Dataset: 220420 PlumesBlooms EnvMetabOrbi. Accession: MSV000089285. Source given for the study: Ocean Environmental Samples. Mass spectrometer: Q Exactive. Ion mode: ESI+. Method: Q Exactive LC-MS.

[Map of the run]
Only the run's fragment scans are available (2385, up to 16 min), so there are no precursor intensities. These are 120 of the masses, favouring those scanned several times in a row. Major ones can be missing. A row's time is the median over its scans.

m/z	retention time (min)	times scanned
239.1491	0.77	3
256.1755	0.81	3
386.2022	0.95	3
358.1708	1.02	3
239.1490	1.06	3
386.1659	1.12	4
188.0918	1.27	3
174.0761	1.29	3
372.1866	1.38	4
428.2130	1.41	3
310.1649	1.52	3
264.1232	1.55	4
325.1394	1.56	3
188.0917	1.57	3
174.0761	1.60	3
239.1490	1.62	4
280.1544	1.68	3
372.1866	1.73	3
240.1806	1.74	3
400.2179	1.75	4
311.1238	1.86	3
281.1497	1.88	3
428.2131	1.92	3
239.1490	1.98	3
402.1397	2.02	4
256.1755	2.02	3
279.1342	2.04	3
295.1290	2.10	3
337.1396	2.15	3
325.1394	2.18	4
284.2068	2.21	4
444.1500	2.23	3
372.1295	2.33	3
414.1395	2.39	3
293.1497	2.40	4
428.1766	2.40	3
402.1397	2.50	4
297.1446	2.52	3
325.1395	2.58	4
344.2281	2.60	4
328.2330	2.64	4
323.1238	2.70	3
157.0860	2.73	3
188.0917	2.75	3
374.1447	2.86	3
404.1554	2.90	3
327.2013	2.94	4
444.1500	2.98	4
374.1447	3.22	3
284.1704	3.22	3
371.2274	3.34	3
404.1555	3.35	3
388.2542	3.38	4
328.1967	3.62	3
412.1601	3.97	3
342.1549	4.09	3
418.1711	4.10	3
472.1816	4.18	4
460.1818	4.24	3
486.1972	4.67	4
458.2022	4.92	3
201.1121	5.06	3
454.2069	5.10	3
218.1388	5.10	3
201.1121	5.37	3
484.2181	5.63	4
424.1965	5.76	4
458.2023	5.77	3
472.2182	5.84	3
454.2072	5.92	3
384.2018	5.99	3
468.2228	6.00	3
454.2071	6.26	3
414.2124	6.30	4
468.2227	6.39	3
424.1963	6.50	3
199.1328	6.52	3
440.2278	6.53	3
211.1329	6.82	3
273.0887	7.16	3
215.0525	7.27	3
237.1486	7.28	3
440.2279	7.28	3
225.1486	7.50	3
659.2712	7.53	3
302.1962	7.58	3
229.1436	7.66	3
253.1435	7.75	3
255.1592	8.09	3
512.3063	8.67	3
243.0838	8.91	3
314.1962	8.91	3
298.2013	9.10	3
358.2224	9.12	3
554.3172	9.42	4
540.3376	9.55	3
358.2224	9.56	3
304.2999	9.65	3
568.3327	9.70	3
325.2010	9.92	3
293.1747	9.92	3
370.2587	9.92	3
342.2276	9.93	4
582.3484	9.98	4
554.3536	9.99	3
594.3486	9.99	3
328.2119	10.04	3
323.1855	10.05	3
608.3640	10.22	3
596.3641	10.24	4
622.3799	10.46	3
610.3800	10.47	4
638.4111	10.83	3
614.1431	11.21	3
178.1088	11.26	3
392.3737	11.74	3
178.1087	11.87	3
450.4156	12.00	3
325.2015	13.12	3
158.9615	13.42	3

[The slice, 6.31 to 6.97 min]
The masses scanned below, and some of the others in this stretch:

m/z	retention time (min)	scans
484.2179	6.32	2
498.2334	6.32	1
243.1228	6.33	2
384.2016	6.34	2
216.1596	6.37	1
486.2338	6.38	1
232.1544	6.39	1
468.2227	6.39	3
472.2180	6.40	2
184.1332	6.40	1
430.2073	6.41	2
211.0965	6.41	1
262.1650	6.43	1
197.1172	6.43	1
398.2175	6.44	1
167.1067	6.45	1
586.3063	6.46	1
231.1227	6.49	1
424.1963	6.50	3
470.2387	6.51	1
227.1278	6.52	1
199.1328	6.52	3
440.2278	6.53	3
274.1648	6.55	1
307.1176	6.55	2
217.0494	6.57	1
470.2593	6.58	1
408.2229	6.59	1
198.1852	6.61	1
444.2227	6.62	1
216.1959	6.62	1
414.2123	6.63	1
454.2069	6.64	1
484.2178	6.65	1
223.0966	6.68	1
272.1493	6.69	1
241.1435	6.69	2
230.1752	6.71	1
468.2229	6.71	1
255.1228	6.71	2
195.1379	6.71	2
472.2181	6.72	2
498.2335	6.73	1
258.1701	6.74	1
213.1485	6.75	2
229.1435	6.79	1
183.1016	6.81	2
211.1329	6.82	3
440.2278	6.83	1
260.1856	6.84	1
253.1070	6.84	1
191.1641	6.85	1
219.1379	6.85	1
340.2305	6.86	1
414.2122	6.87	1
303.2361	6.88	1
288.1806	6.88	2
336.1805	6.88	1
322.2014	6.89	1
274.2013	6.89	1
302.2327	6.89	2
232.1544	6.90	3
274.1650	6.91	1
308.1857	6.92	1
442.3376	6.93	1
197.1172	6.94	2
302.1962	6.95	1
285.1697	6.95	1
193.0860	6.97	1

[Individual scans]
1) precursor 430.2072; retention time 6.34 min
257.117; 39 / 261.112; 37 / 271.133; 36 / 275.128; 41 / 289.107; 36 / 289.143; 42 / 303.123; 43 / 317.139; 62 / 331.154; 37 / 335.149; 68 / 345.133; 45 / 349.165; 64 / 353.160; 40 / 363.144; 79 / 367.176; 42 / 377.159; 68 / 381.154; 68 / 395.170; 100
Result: Ion C20H32NO9+, likely [M+NH4]+ of C20H28O9; structure open. Estimated probability 0.98.
Peak formulas, by exact mass: 271.133 C17H19O3+; 289.143 C17H21O4+; 303.123 C17H19O5+; 317.139 C18H21O5+; 331.154 C19H23O5+; 335.149 C18H23O6+; 345.133 C19H21O6+; 349.165 C19H25O6+; 353.160 C18H25O7+ loss of C2H7NO2; 363.144 C19H23O7+; 367.176 C19H27O7+ loss of CH5NO2; 377.159 C20H25O7+ loss of 2 H2O + NH3; 381.154 C19H25O8+; 395.170 C20H27O8+ loss of H2O + NH3

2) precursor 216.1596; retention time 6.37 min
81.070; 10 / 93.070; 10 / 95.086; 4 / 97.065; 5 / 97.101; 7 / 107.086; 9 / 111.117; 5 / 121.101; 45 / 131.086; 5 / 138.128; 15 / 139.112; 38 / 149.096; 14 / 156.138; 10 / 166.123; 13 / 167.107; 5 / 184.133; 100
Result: Ion C11H22NO3+, likely [M+H]+ of C11H21NO3; structure open. Estimated probability 1.00.
Peak formulas, by exact mass: 81.070 C6H9+ loss of C5H13NO3; 93.070 C7H9+; 95.086 C7H11+ loss of C4H11NO3; 97.065 C6H9O+ loss of C5H13NO2; 97.101 C7H13+ loss of C4H9NO3; 107.086 C8H11+; 111.117 C8H15+ loss of C3H7NO3; 121.101 C9H13+; 131.086 C10H11+; 138.128 C9H16N+ loss of C2H6O3; 139.112 C9H15O+ loss of C2H7NO2; 149.096 C10H13O+; 156.138 C9H18NO+ loss of C2H4O2; 166.123 C10H16NO+; 167.107 C10H15O2+; 184.133 C10H18NO2+ loss of CH4O

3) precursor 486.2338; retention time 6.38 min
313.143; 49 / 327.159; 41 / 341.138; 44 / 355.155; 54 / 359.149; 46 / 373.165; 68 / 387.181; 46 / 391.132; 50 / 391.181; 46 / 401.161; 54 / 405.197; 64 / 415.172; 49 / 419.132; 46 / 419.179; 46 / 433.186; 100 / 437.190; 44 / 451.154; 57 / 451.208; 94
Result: Composition C23H36NO10+; not identified further. Estimated probability 0.99.
Peak formulas, by exact mass: 327.159 C20H23O4+; 341.138 C20H21O5+; 355.155 C21H23O5+; 359.149 C20H23O6+; 373.165 C21H25O6+; 387.181 C22H27O6+; 401.161 C22H25O7+; 419.179 C18H29NO10+•; 433.186 C23H29O8+ loss of 2 H2O + NH3

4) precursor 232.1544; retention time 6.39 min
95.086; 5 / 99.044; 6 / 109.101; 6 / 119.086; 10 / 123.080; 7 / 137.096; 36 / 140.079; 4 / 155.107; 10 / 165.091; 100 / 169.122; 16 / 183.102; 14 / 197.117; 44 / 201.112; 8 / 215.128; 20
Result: Composition C11H22NO4+; not identified further. Estimated probability 1.00.
Peak formulas, by exact mass: 95.086 C7H11+ loss of C4H11NO4; 99.044 C5H7O2+ loss of C6H15NO2; 109.101 C8H13+ loss of C3H9NO4; 119.086 C9H11+; 123.080 C8H11O+; 137.096 C9H13O+; 155.107 C9H15O2+ loss of C2H7NO2; 165.091 C10H13O2+; 169.122 C10H17O2+ loss of CH5NO2; 183.102 C10H15O3+; 197.117 C11H17O3+ loss of H2O + NH3; 201.112 C10H17O4+ loss of CH5N; 215.128 C11H19O4+ loss of NH3

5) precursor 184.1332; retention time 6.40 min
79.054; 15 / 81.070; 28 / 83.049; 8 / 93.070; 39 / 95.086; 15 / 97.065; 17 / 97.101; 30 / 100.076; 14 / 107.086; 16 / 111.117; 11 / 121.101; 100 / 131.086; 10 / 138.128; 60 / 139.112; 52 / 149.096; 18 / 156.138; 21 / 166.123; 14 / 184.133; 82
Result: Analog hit: Sebacic acid | O=C(O)CCCCCCCCC(=O)O | [M+H-H2O]+ | delta -0.9840 | +HN -O. (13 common, 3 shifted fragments) That gives C10H18NO2+. The scaffold is a hypothesis.
Peak formulas, by exact mass: 79.054 C6H7+ loss of C4H11NO2; 81.070 C6H9+ loss of C4H9NO2; 83.049 C5H7O+ loss of C5H11NO; 93.070 C7H9+ loss of C3H9NO2; 95.086 C7H11+ loss of C3H7NO2; 97.065 C6H9O+ loss of C4H9NO; 97.101 C7H13+ loss of C3H5NO2; 107.086 C8H11+ loss of C2H7NO2; 111.117 C8H15+ loss of C2H3NO2; 121.101 C9H13+ loss of CH5NO2; 131.086 C10H11+ loss of 2 H2O + NH3; 138.128 C9H16N+ loss of CH2O2; 139.112 C9H15O+ loss of CH3NO; 149.096 C10H13O+ loss of H2O + NH3; 156.138 C9H18NO+ loss of CO; 166.123 C10H16NO+ loss of H2O; 184.133 C10H18NO2+ precursor

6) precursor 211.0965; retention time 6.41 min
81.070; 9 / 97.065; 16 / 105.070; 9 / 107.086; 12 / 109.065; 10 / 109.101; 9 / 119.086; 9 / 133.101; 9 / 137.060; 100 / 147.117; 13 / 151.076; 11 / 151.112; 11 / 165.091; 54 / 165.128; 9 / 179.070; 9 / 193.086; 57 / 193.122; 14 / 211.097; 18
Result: Composition C11H15O4+; not identified further. Estimated probability 0.99.
Peak formulas, by exact mass: 81.070 C6H9+ loss of C5H6O4; 97.065 C6H9O+ loss of C5H6O3; 105.070 C8H9+ loss of C3H6O4; 107.086 C8H11+ loss of C3H4O4; 109.065 C7H9O+ loss of C4H6O3; 109.101 C8H13+ loss of C3H2O4; 119.086 C9H11+ loss of C2H4O4; 133.101 C10H13+ loss of CH2O4; 137.060 C8H9O2+ loss of C3H6O2; 151.076 C9H11O2+ loss of C2H4O2; 165.091 C10H13O2+ loss of CH2O2; 179.070 C10H11O3+ loss of CH4O; 193.086 C11H13O3+ loss of H2O; 211.097 C11H15O4+ precursor

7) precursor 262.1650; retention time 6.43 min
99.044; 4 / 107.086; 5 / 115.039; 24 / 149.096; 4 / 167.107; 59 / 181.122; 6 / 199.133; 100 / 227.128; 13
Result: Composition C12H24NO5+; not identified further. Estimated probability 1.00.
Peak formulas, by exact mass: 99.044 C5H7O2+ loss of C7H17NO3; 107.086 C8H11+; 115.039 C5H7O3+ loss of C7H17NO2; 149.096 C10H13O+; 167.107 C10H15O2+; 181.122 C11H17O2+; 199.133 C11H19O3+ loss of CH5NO2; 227.128 C12H19O4+ loss of H2O + NH3

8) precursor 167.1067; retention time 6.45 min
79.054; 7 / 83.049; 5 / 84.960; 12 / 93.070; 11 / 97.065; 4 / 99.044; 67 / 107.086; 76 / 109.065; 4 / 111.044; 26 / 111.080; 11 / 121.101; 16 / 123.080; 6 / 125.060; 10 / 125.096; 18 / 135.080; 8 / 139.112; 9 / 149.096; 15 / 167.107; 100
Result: Composition C10H15O2+; not identified further. May be an in-source fragment. Estimated probability 1.00.
Peak formulas, by exact mass: 79.054 C6H7+ loss of C4H8O2; 83.049 C5H7O+ loss of C5H8O; 93.070 C7H9+ loss of C3H6O2; 97.065 C6H9O+ loss of C4H6O; 99.044 C5H7O2+ loss of C5H8; 107.086 C8H11+ loss of C2H4O2; 109.065 C7H9O+ loss of C3H6O; 111.044 C6H7O2+ loss of C4H8; 111.080 C7H11O+ loss of C3H4O; 121.101 C9H13+ loss of CH2O2; 123.080 C8H11O+ loss of C2H4O; 125.060 C7H9O2+ loss of C3H6; 125.096 C8H13O+ loss of C2H2O; 135.080 C9H11O+ loss of CH4O; 139.112 C9H15O+ loss of CO; 149.096 C10H13O+ loss of H2O; 167.107 C10H15O2+ precursor

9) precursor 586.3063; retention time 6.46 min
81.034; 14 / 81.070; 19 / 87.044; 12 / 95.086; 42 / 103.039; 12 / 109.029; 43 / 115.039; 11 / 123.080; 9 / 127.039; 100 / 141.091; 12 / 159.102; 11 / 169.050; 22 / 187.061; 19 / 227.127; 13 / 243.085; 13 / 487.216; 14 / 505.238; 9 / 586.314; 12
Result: Low-mass fragments fit 169.050 C8H9O4+, 159.102 C8H15O3+, 141.091 C8H13O2+, 127.039 C6H7O3+, 123.080 C8H11O+, 115.039 C5H7O3+, 109.029 C6H5O2+, 103.039 C4H7O3+, 95.086 C7H11+, 87.044 C4H7O2+, 81.070 C6H9+, 81.034 C5H5O+.

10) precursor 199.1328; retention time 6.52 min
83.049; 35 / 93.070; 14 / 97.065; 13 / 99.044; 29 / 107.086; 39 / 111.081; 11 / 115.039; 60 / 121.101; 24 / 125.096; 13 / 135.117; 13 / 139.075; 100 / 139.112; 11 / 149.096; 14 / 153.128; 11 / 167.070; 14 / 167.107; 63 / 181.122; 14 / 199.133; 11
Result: Composition C11H19O3+; not identified further. Estimated probability 0.99.
Peak formulas, by exact mass: 83.049 C5H7O+ loss of C6H12O2; 93.070 C7H9+ loss of C4H10O3; 97.065 C6H9O+ loss of C5H10O2; 99.044 C5H7O2+ loss of C6H12O; 107.086 C8H11+ loss of C3H8O3; 111.081 C7H11O+ loss of C4H8O2; 115.039 C5H7O3+ loss of C6H12; 121.101 C9H13+ loss of C2H6O3; 125.096 C8H13O+ loss of C3H6O2; 135.117 C10H15+ loss of CH2O2 + H2O; 139.075 C8H11O2+ loss of C3H8O; 139.112 C9H15O+ loss of C2H4O2; 149.096 C10H13O+; 153.128 C10H17O+ loss of CH2O2; 167.107 C10H15O2+ loss of CH4O; 181.122 C11H17O2+ loss of H2O; 199.133 C11H19O3+ precursor

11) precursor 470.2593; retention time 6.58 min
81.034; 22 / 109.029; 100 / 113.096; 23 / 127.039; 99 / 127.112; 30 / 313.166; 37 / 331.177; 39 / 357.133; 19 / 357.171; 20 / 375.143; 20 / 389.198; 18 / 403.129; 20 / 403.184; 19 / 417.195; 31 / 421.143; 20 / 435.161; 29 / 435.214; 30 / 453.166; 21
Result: Low-mass fragments fit 127.112 C8H15O+, 127.039 C6H7O3+, 113.096 C7H13O+, 109.029 C6H5O2+, 81.034 C5H5O+.

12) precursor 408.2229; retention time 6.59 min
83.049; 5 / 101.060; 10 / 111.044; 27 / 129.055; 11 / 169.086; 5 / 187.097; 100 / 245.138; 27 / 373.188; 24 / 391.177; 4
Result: Ion C18H34NO9+, likely [M+NH4]+ of C18H30O9; structure open. Estimated probability 0.99. Likely class: Carboxylic acids and derivatives.
Chance of each structure for C18H30O9 [M+NH4]+: CC(COC(=O)CCCCC(=O)O)OCC(C)OC(=O)CCCCC(=O)O (0.19); CC(COCC(C)OC(=O)CCCCC(=O)O)OC(=O)CCCCC(=O)O (in silico) (0.08); other (0.73)
Peak formulas, by exact mass: 83.049 C5H7O+; 101.060 C5H9O2+; 111.044 C6H7O2+; 129.055 C6H9O3+; 169.086 C9H13O3+; 187.097 C9H15O4+; 245.138 C12H21O5+ loss of C6H13NO4

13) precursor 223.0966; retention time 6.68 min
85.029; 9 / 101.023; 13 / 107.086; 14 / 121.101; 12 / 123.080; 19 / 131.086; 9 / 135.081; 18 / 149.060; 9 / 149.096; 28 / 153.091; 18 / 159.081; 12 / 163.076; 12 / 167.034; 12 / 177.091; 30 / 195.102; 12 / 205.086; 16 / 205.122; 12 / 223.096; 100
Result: Composition C12H15O4+; not identified further. Estimated probability 1.00.
Peak formulas, by exact mass: 85.029 C4H5O2+ loss of C8H10O2; 101.023 C4H5O3+ loss of C8H10O; 107.086 C8H11+ loss of C4H4O4; 121.101 C9H13+ loss of C3H2O4; 123.080 C8H11O+ loss of C4H4O3; 131.086 C10H11+ loss of C2H4O4; 135.081 C9H11O+ loss of C3H4O3; 149.060 C9H9O2+ loss of C3H6O2; 149.096 C10H13O+ loss of C2H2O3; 153.091 C9H13O2+ loss of C3H2O2; 159.081 C11H11O+ loss of CH2O2 + H2O; 163.076 C10H11O2+ loss of C2H4O2; 167.034 C8H7O4+ loss of C4H8; 177.091 C11H13O2+ loss of CH2O2; 195.102 C11H15O3+ loss of CO; 205.086 C12H13O3+ loss of H2O; 223.096 C12H15O4+ precursor

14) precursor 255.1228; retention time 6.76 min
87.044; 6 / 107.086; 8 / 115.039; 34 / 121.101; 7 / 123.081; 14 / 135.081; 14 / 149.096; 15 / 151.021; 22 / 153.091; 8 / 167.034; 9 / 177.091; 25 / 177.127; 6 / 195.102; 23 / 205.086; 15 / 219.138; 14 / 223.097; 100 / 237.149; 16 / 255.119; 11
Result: Ion C13H19O5+, likely [M+H]+ of C13H18O5; structure open. Estimated probability 0.88.
Peak formulas, by exact mass: 87.044 C4H7O2+ loss of C9H12O3; 107.086 C8H11+ loss of C5H8O5; 115.039 C5H7O3+ loss of C8H12O2; 121.101 C9H13+ loss of C4H6O5; 123.081 C8H11O+ loss of C5H8O4; 135.081 C9H11O+ loss of C4H8O4; 149.096 C10H13O+ loss of C3H6O4; 153.091 C9H13O2+ loss of C4H6O3; 167.034 C8H7O4+ loss of C5H12O; 177.091 C11H13O2+ loss of C2H6O3; 177.127 C12H17O+ loss of CH2O4; 195.102 C11H15O3+ loss of C2H4O2; 205.086 C12H13O3+; 223.097 C12H15O4+ loss of CH4O

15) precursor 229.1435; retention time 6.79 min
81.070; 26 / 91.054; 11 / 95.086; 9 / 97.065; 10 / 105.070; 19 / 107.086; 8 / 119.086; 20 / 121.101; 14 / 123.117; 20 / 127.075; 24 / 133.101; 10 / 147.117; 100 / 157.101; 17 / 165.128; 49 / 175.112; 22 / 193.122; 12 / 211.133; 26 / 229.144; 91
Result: [M+H]+ of C12H20O4. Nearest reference: FA 12:2;O2; the fit is partial.
Peak formulas, by exact mass: 81.070 C6H9+ loss of C6H12O4; 91.054 C7H7+; 95.086 C7H11+ loss of C5H10O4; 97.065 C6H9O+ loss of C6H12O3; 105.070 C8H9+; 107.086 C8H11+ loss of C4H10O4; 119.086 C9H11+; 121.101 C9H13+ loss of C3H8O4; 123.117 C9H15+ loss of C3H6O4; 127.075 C7H11O2+ loss of C5H10O2; 133.101 C10H13+; 147.117 C11H15+; 157.101 C12H13+; 165.128 C11H17O+ loss of CH2O2 + H2O; 175.112 C12H15O+ loss of 3 H2O; 193.122 C12H17O2+ loss of 2 H2O; 229.144 C12H21O4+ precursor

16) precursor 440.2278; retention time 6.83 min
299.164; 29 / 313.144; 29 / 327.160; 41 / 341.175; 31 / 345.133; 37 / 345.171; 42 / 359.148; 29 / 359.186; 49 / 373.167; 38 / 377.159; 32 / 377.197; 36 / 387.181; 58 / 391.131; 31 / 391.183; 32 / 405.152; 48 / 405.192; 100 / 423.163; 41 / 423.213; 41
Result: Ion C22H34NO8+, likely [M+NH4]+ of C22H30O8; structure open. Estimated probability 0.96.
Peak formulas, by exact mass: 299.164 C19H23O3+; 313.144 C19H21O4+; 327.160 C20H23O4+; 341.175 C21H25O4+; 345.133 C19H21O6+; 345.171 C20H25O5+; 359.148 C20H23O6+; 359.186 C21H27O5+; 377.197 C21H29O6+ loss of CH5NO2; 387.181 C22H27O6+ loss of 2 H2O + NH3; 405.192 C22H29O7+ loss of H2O + NH3

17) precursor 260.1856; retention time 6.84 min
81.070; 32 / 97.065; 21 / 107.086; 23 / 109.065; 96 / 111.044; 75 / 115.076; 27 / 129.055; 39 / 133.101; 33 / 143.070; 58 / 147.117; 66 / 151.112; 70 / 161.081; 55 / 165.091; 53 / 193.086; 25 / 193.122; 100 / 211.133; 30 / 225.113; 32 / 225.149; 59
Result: Ion C13H26NO4+, likely [M+NH4]+ of C13H22O4; structure open. Estimated probability 0.97.
Peak formulas, by exact mass: 81.070 C6H9+ loss of C7H17NO4; 97.065 C6H9O+ loss of C7H17NO3; 107.086 C8H11+; 109.065 C7H9O+; 111.044 C6H7O2+; 115.076 C6H11O2+ loss of C7H15NO2; 129.055 C6H9O3+ loss of C7H17NO; 133.101 C10H13+; 143.070 C7H11O3+ loss of C6H15NO; 147.117 C11H15+; 151.112 C10H15O+; 161.081 C7H13O4+ loss of C6H13N; 165.091 C10H13O2+; 193.122 C12H17O2+; 211.133 C12H19O3+; 225.149 C13H21O3+ loss of H2O + NH3

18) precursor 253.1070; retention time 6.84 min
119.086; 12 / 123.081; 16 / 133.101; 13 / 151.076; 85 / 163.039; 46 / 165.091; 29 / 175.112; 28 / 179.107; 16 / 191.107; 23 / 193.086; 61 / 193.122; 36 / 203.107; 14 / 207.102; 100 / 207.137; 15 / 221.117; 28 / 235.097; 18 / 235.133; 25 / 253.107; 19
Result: Composition C13H17O5+; not identified further. Estimated probability 0.99.
Peak formulas, by exact mass: 119.086 C9H11+ loss of C4H6O5; 123.081 C8H11O+ loss of C5H6O4; 133.101 C10H13+ loss of C3H4O5; 151.076 C9H11O2+ loss of C4H6O3; 163.039 C9H7O3+ loss of C4H10O2; 165.091 C10H13O2+ loss of C3H4O3; 175.112 C12H15O+ loss of CH2O4; 179.107 C11H15O2+ loss of C2H2O3; 191.107 C12H15O2+ loss of CH2O3; 193.086 C11H13O3+ loss of C2H4O2; 207.102 C12H15O3+ loss of CH2O2; 235.097 C13H15O4+ loss of H2O; 253.107 C13H17O5+ precursor

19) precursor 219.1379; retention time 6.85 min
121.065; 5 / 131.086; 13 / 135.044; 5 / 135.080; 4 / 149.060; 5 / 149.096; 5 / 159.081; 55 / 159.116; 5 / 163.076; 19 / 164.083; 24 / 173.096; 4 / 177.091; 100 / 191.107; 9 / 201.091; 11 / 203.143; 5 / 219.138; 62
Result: Composition C14H19O2+; not identified further. Estimated probability 0.99.
Peak formulas, by exact mass: 121.065 C8H9O+ loss of C6H10O; 131.086 C10H11+ loss of C4H8O2; 135.044 C8H7O2+ loss of C6H12; 135.080 C9H11O+ loss of C5H8O; 149.060 C9H9O2+ loss of C5H10; 149.096 C10H13O+ loss of C4H6O; 159.081 C11H11O+ loss of C3H8O; 159.116 C12H15+ loss of C2H4O2; 163.076 C10H11O2+ loss of C4H8; 164.083 C10H12O2+•; 173.096 C12H13O+ loss of C2H6O; 177.091 C11H13O2+ loss of C3H6; 191.107 C12H15O2+ loss of C2H4; 219.138 C14H19O2+ precursor

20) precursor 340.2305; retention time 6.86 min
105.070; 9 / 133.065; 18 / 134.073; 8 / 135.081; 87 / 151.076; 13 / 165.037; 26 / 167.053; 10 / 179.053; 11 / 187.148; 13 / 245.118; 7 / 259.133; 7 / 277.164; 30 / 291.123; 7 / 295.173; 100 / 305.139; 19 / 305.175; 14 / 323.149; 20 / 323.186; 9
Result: Composition C19H34NO2S+; not identified further. Estimated probability 0.91.
Peak formulas, by exact mass: 105.070 C8H9+; 133.065 C9H9O+; 135.081 C9H11O+; 151.076 C9H11O2+ loss of C10H23NS; 165.037 C9H9OS+; 167.053 C9H11OS+ loss of C10H23NO; 179.053 C10H11OS+; 187.148 C14H19+; 295.173 C17H27O2S+ loss of C2H7N

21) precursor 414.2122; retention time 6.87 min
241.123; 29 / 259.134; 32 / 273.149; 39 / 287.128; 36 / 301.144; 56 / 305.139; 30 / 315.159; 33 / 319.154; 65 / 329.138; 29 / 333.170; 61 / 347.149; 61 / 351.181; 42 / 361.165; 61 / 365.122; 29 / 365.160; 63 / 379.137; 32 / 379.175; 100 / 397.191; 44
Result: Ion C20H32NO8+, likely [M+NH4]+ of C20H28O8; structure open. Estimated probability 1.00.
Peak formulas, by exact mass: 273.149 C17H21O3+; 287.128 C17H19O4+; 301.144 C18H21O4+; 305.139 C17H21O5+; 315.159 C19H23O4+; 319.154 C18H23O5+; 329.138 C19H21O5+; 333.170 C19H25O5+; 347.149 C19H23O6+; 351.181 C19H27O6+ loss of CH5NO2; 361.165 C20H25O6+ loss of 2 H2O + NH3; 365.160 C19H25O7+; 379.175 C20H27O7+ loss of H2O + NH3

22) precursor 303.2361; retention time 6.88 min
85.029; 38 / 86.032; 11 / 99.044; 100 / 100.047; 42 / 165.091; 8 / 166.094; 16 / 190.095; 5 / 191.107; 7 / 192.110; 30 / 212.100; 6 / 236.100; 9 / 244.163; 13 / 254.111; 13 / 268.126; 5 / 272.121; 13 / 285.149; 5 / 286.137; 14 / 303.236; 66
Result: Precursor loses C3H9N to 244.163. Low-mass fragments fit 99.044 C5H7O2+, 85.029 C4H5O2+.

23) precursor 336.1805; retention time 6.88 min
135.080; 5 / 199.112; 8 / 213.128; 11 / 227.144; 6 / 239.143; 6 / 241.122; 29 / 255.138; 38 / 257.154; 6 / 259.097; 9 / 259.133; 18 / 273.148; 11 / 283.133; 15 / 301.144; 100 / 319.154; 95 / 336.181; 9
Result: Ion C18H26NO5+, likely [M+NH4]+ of C18H22O5; structure open. Estimated probability 0.99.
Peak formulas, by exact mass: 135.080 C9H11O+; 199.112 C14H15O+ loss of C4H11NO4; 213.128 C15H17O+ loss of C3H9NO4; 227.144 C16H19O+ loss of C2H7NO4; 239.143 C17H19O+; 241.122 C16H17O2+; 255.138 C17H19O2+; 257.154 C17H21O2+ loss of CH5NO3; 259.097 C15H15O4+; 259.133 C16H19O3+ loss of C2H7NO2; 273.148 C17H21O3+ loss of CH5NO2; 283.133 C18H19O3+ loss of 2 H2O + NH3; 301.144 C18H21O4+ loss of H2O + NH3; 319.154 C18H23O5+ loss of NH3; 336.181 C18H26NO5+ precursor

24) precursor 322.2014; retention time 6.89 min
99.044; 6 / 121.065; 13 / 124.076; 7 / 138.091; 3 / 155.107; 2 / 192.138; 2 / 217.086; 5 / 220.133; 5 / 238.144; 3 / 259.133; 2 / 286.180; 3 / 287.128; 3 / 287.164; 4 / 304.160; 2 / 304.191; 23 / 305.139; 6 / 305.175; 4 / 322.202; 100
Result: Composition C18H28NO4+; not identified further. Estimated probability 1.00.
Peak formulas, by exact mass: 99.044 C5H7O2+; 121.065 C8H9O+; 124.076 C7H10NO+ loss of C11H18O3; 138.091 C8H12NO+ loss of C10H16O3; 155.107 C9H15O2+ loss of C9H13NO2; 192.138 C12H18NO+ loss of C6H10O3; 220.133 C13H18NO2+ loss of C5H10O2; 238.144 C13H20NO3+ loss of C5H8O; 259.133 C16H19O3+; 286.180 C18H24NO2+ loss of 2 H2O; 287.164 C18H23O3+ loss of H2O + NH3; 304.191 C18H26NO3+ loss of H2O; 305.175 C18H25O4+ loss of NH3; 322.202 C18H28NO4+ precursor

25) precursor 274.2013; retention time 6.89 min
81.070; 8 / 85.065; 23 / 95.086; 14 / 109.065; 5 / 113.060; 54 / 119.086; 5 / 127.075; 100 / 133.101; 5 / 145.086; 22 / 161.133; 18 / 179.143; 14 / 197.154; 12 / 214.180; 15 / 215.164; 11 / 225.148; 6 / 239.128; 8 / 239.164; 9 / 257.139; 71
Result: Ion C14H28NO4+, likely [M+NH4]+ of C14H24O4; structure open. Estimated probability 0.95.
Peak formulas, by exact mass: 81.070 C6H9+ loss of C8H19NO4; 85.065 C5H9O+ loss of C9H19NO3; 95.086 C7H11+ loss of C7H17NO4; 109.065 C7H9O+; 113.060 C6H9O2+ loss of C8H19NO2; 119.086 C9H11+; 127.075 C7H11O2+ loss of C7H17NO2; 133.101 C10H13+; 145.086 C7H13O3+ loss of C7H15NO; 161.133 C12H17+; 179.143 C12H19O+; 197.154 C12H21O2+ loss of C2H7NO2; 214.180 C12H24NO2+ loss of C2H4O2; 215.164 C12H23O3+ loss of C2H5NO; 225.148 C13H21O3+; 239.164 C14H23O3+ loss of H2O + NH3

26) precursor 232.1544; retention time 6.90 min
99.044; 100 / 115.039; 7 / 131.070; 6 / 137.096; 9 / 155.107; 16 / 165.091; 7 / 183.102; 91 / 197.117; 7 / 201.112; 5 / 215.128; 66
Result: Composition C11H22NO4+; not identified further. Estimated probability 1.00.
Peak formulas, by exact mass: 99.044 C5H7O2+ loss of C6H15NO2; 115.039 C5H7O3+ loss of C6H15NO; 131.070 C6H11O3+ loss of C5H11NO; 137.096 C9H13O+; 155.107 C9H15O2+ loss of C2H7NO2; 165.091 C10H13O2+; 183.102 C10H15O3+; 197.117 C11H17O3+ loss of H2O + NH3; 201.112 C10H17O4+ loss of CH5N; 215.128 C11H19O4+ loss of NH3

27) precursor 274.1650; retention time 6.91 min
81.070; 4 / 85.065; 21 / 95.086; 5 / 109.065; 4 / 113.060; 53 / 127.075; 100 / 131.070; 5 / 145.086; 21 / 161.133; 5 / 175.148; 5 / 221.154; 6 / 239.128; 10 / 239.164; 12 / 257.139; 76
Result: Composition C13H24NO5+; not identified further. Estimated probability 1.00.
Peak formulas, by exact mass: 81.070 C6H9+ loss of C7H15NO5; 85.065 C5H9O+ loss of C8H15NO4; 95.086 C7H11+ loss of C6H13NO5; 109.065 C7H9O+ loss of C6H15NO4; 113.060 C6H9O2+ loss of C7H15NO3; 127.075 C7H11O2+ loss of C6H13NO3; 131.070 C6H11O3+ loss of C7H13NO2; 145.086 C7H13O3+ loss of C6H11NO2; 161.133 C12H17+; 239.128 C13H19O4+ loss of H2O + NH3; 257.139 C13H21O5+ loss of NH3

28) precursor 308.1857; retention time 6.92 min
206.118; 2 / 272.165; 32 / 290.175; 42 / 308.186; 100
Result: Ion C17H26NO4+, likely [M+H]+ of C17H25NO4; structure open. Estimated probability 0.91.
Peak formulas, by exact mass: 206.118 C12H16NO2+ loss of C5H10O2; 272.165 C17H22NO2+ loss of 2 H2O; 290.175 C17H24NO3+ loss of H2O; 308.186 C17H26NO4+ precursor

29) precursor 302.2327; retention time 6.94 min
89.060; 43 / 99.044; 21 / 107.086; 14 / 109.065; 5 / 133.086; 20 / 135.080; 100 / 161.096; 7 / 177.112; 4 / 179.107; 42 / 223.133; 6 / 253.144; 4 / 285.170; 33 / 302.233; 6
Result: Ion C16H32NO4+, likely [M+NH4]+ of C16H28O4; structure open. This scan alone may not settle the call. Estimated probability 0.79.
Peak formulas, by exact mass: 99.044 C5H7O2+; 107.086 C8H11+; 109.065 C7H9O+; 135.080 C9H11O+; 161.096 C11H13O+; 302.233 C16H32NO4+ precursor

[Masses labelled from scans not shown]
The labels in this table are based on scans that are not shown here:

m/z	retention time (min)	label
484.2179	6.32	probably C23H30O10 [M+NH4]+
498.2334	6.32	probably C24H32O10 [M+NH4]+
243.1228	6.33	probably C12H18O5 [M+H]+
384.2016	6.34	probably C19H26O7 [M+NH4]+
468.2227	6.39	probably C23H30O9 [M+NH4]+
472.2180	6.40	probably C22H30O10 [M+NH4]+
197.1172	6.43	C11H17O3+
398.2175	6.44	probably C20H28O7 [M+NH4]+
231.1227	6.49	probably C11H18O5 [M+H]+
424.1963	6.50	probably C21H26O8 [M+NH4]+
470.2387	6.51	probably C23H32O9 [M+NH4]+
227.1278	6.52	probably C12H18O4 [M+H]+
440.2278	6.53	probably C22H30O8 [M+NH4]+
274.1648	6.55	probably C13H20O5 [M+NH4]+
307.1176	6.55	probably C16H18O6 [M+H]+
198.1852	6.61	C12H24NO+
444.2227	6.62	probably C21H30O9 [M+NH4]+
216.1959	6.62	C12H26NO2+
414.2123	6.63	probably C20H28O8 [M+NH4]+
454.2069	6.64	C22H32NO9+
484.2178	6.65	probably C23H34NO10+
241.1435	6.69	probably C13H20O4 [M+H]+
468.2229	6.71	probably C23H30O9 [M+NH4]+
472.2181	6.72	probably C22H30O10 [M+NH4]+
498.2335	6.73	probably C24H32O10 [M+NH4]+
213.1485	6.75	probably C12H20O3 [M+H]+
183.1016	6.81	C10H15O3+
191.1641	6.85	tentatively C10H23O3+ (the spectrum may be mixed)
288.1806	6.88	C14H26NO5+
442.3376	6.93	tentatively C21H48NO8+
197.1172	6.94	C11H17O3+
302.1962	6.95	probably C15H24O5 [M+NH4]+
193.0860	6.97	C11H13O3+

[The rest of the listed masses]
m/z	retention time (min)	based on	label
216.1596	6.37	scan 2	probably C11H21NO3 [M+H]+
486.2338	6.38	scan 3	C23H36NO10+
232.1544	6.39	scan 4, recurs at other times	C11H22NO4+ (perhaps background, or a peak's tail)
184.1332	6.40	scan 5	C10H18NO2+
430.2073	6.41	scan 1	probably C20H28O9 [M+NH4]+
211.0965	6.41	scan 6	C11H15O4+
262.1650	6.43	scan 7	C12H24NO5+
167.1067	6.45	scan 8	C10H15O2+
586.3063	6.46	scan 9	unassigned
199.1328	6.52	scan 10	C11H19O3+
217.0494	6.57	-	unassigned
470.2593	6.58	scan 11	unassigned
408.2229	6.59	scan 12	probably C18H30O9 [M+NH4]+
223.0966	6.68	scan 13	C12H15O4+
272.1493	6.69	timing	probably [M+NH4]+ of the molecule that gives 255.1228 (C13H18O5)
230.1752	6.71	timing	probably [M+NH4]+ of the molecule that gives 213.1485 (C12H20O3)
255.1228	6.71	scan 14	probably C13H18O5 [M+H]+
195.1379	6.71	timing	probably [M+H-H2O]+ of the molecule that gives 213.1485 (C12H20O3)
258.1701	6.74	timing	probably [M+NH4]+ of the molecule that gives 241.1435 (C13H20O4)
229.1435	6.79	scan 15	tentatively FA 12:2;O2 or an isomer, C12H20O4 [M+H]+
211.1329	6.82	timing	probably [M+H-H2O]+ of the molecule that gives 229.1435 (tentatively FA 12:2;O2 or an isomer)
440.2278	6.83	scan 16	probably C22H30O8 [M+NH4]+
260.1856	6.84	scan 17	probably C13H22O4 [M+NH4]+
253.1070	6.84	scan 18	C13H17O5+
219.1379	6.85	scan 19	C14H19O2+
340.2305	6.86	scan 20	C19H34NO2S+
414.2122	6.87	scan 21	probably C20H28O8 [M+NH4]+
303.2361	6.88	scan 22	unassigned
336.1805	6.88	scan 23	probably C18H22O5 [M+NH4]+
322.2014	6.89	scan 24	C18H28NO4+
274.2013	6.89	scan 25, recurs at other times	probably C14H24O4 [M+NH4]+ (perhaps background, or a peak's tail)
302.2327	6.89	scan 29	probably C16H28O4 [M+NH4]+
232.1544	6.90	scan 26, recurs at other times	C11H22NO4+ (perhaps background, or a peak's tail)
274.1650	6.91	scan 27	C13H24NO5+
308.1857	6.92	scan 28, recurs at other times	probably C17H25NO4 [M+H]+ (perhaps background, or a peak's tail)
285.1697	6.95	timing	probably [M+H]+ of the molecule that gives 302.1962 (C15H24O5)

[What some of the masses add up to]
- At 6.69 min, 2 masses probably come from one molecule, C13H20O4: 241.1435 [M+H]+ and 258.1701 [M+NH4]+.
- At 6.71 min, 2 masses probably come from one molecule, C13H18O5: 255.1228 [M+H]+ and 272.1493 [M+NH4]+.
- At 6.75 min, 3 masses probably come from one molecule, C12H20O3: 213.1485 [M+H]+, 230.1752 [M+NH4]+ and 195.1379 [M+H-H2O]+.
- At 6.79 min, 2 masses probably come from one molecule, tentatively FA 12:2;O2 or an isomer (C12H20O4): 229.1435 [M+H]+ and 211.1329 [M+H-H2O]+.
- At 6.95 min, 2 masses probably come from one molecule, C15H24O5: 302.1962 [M+NH4]+ and 285.1697 [M+H]+.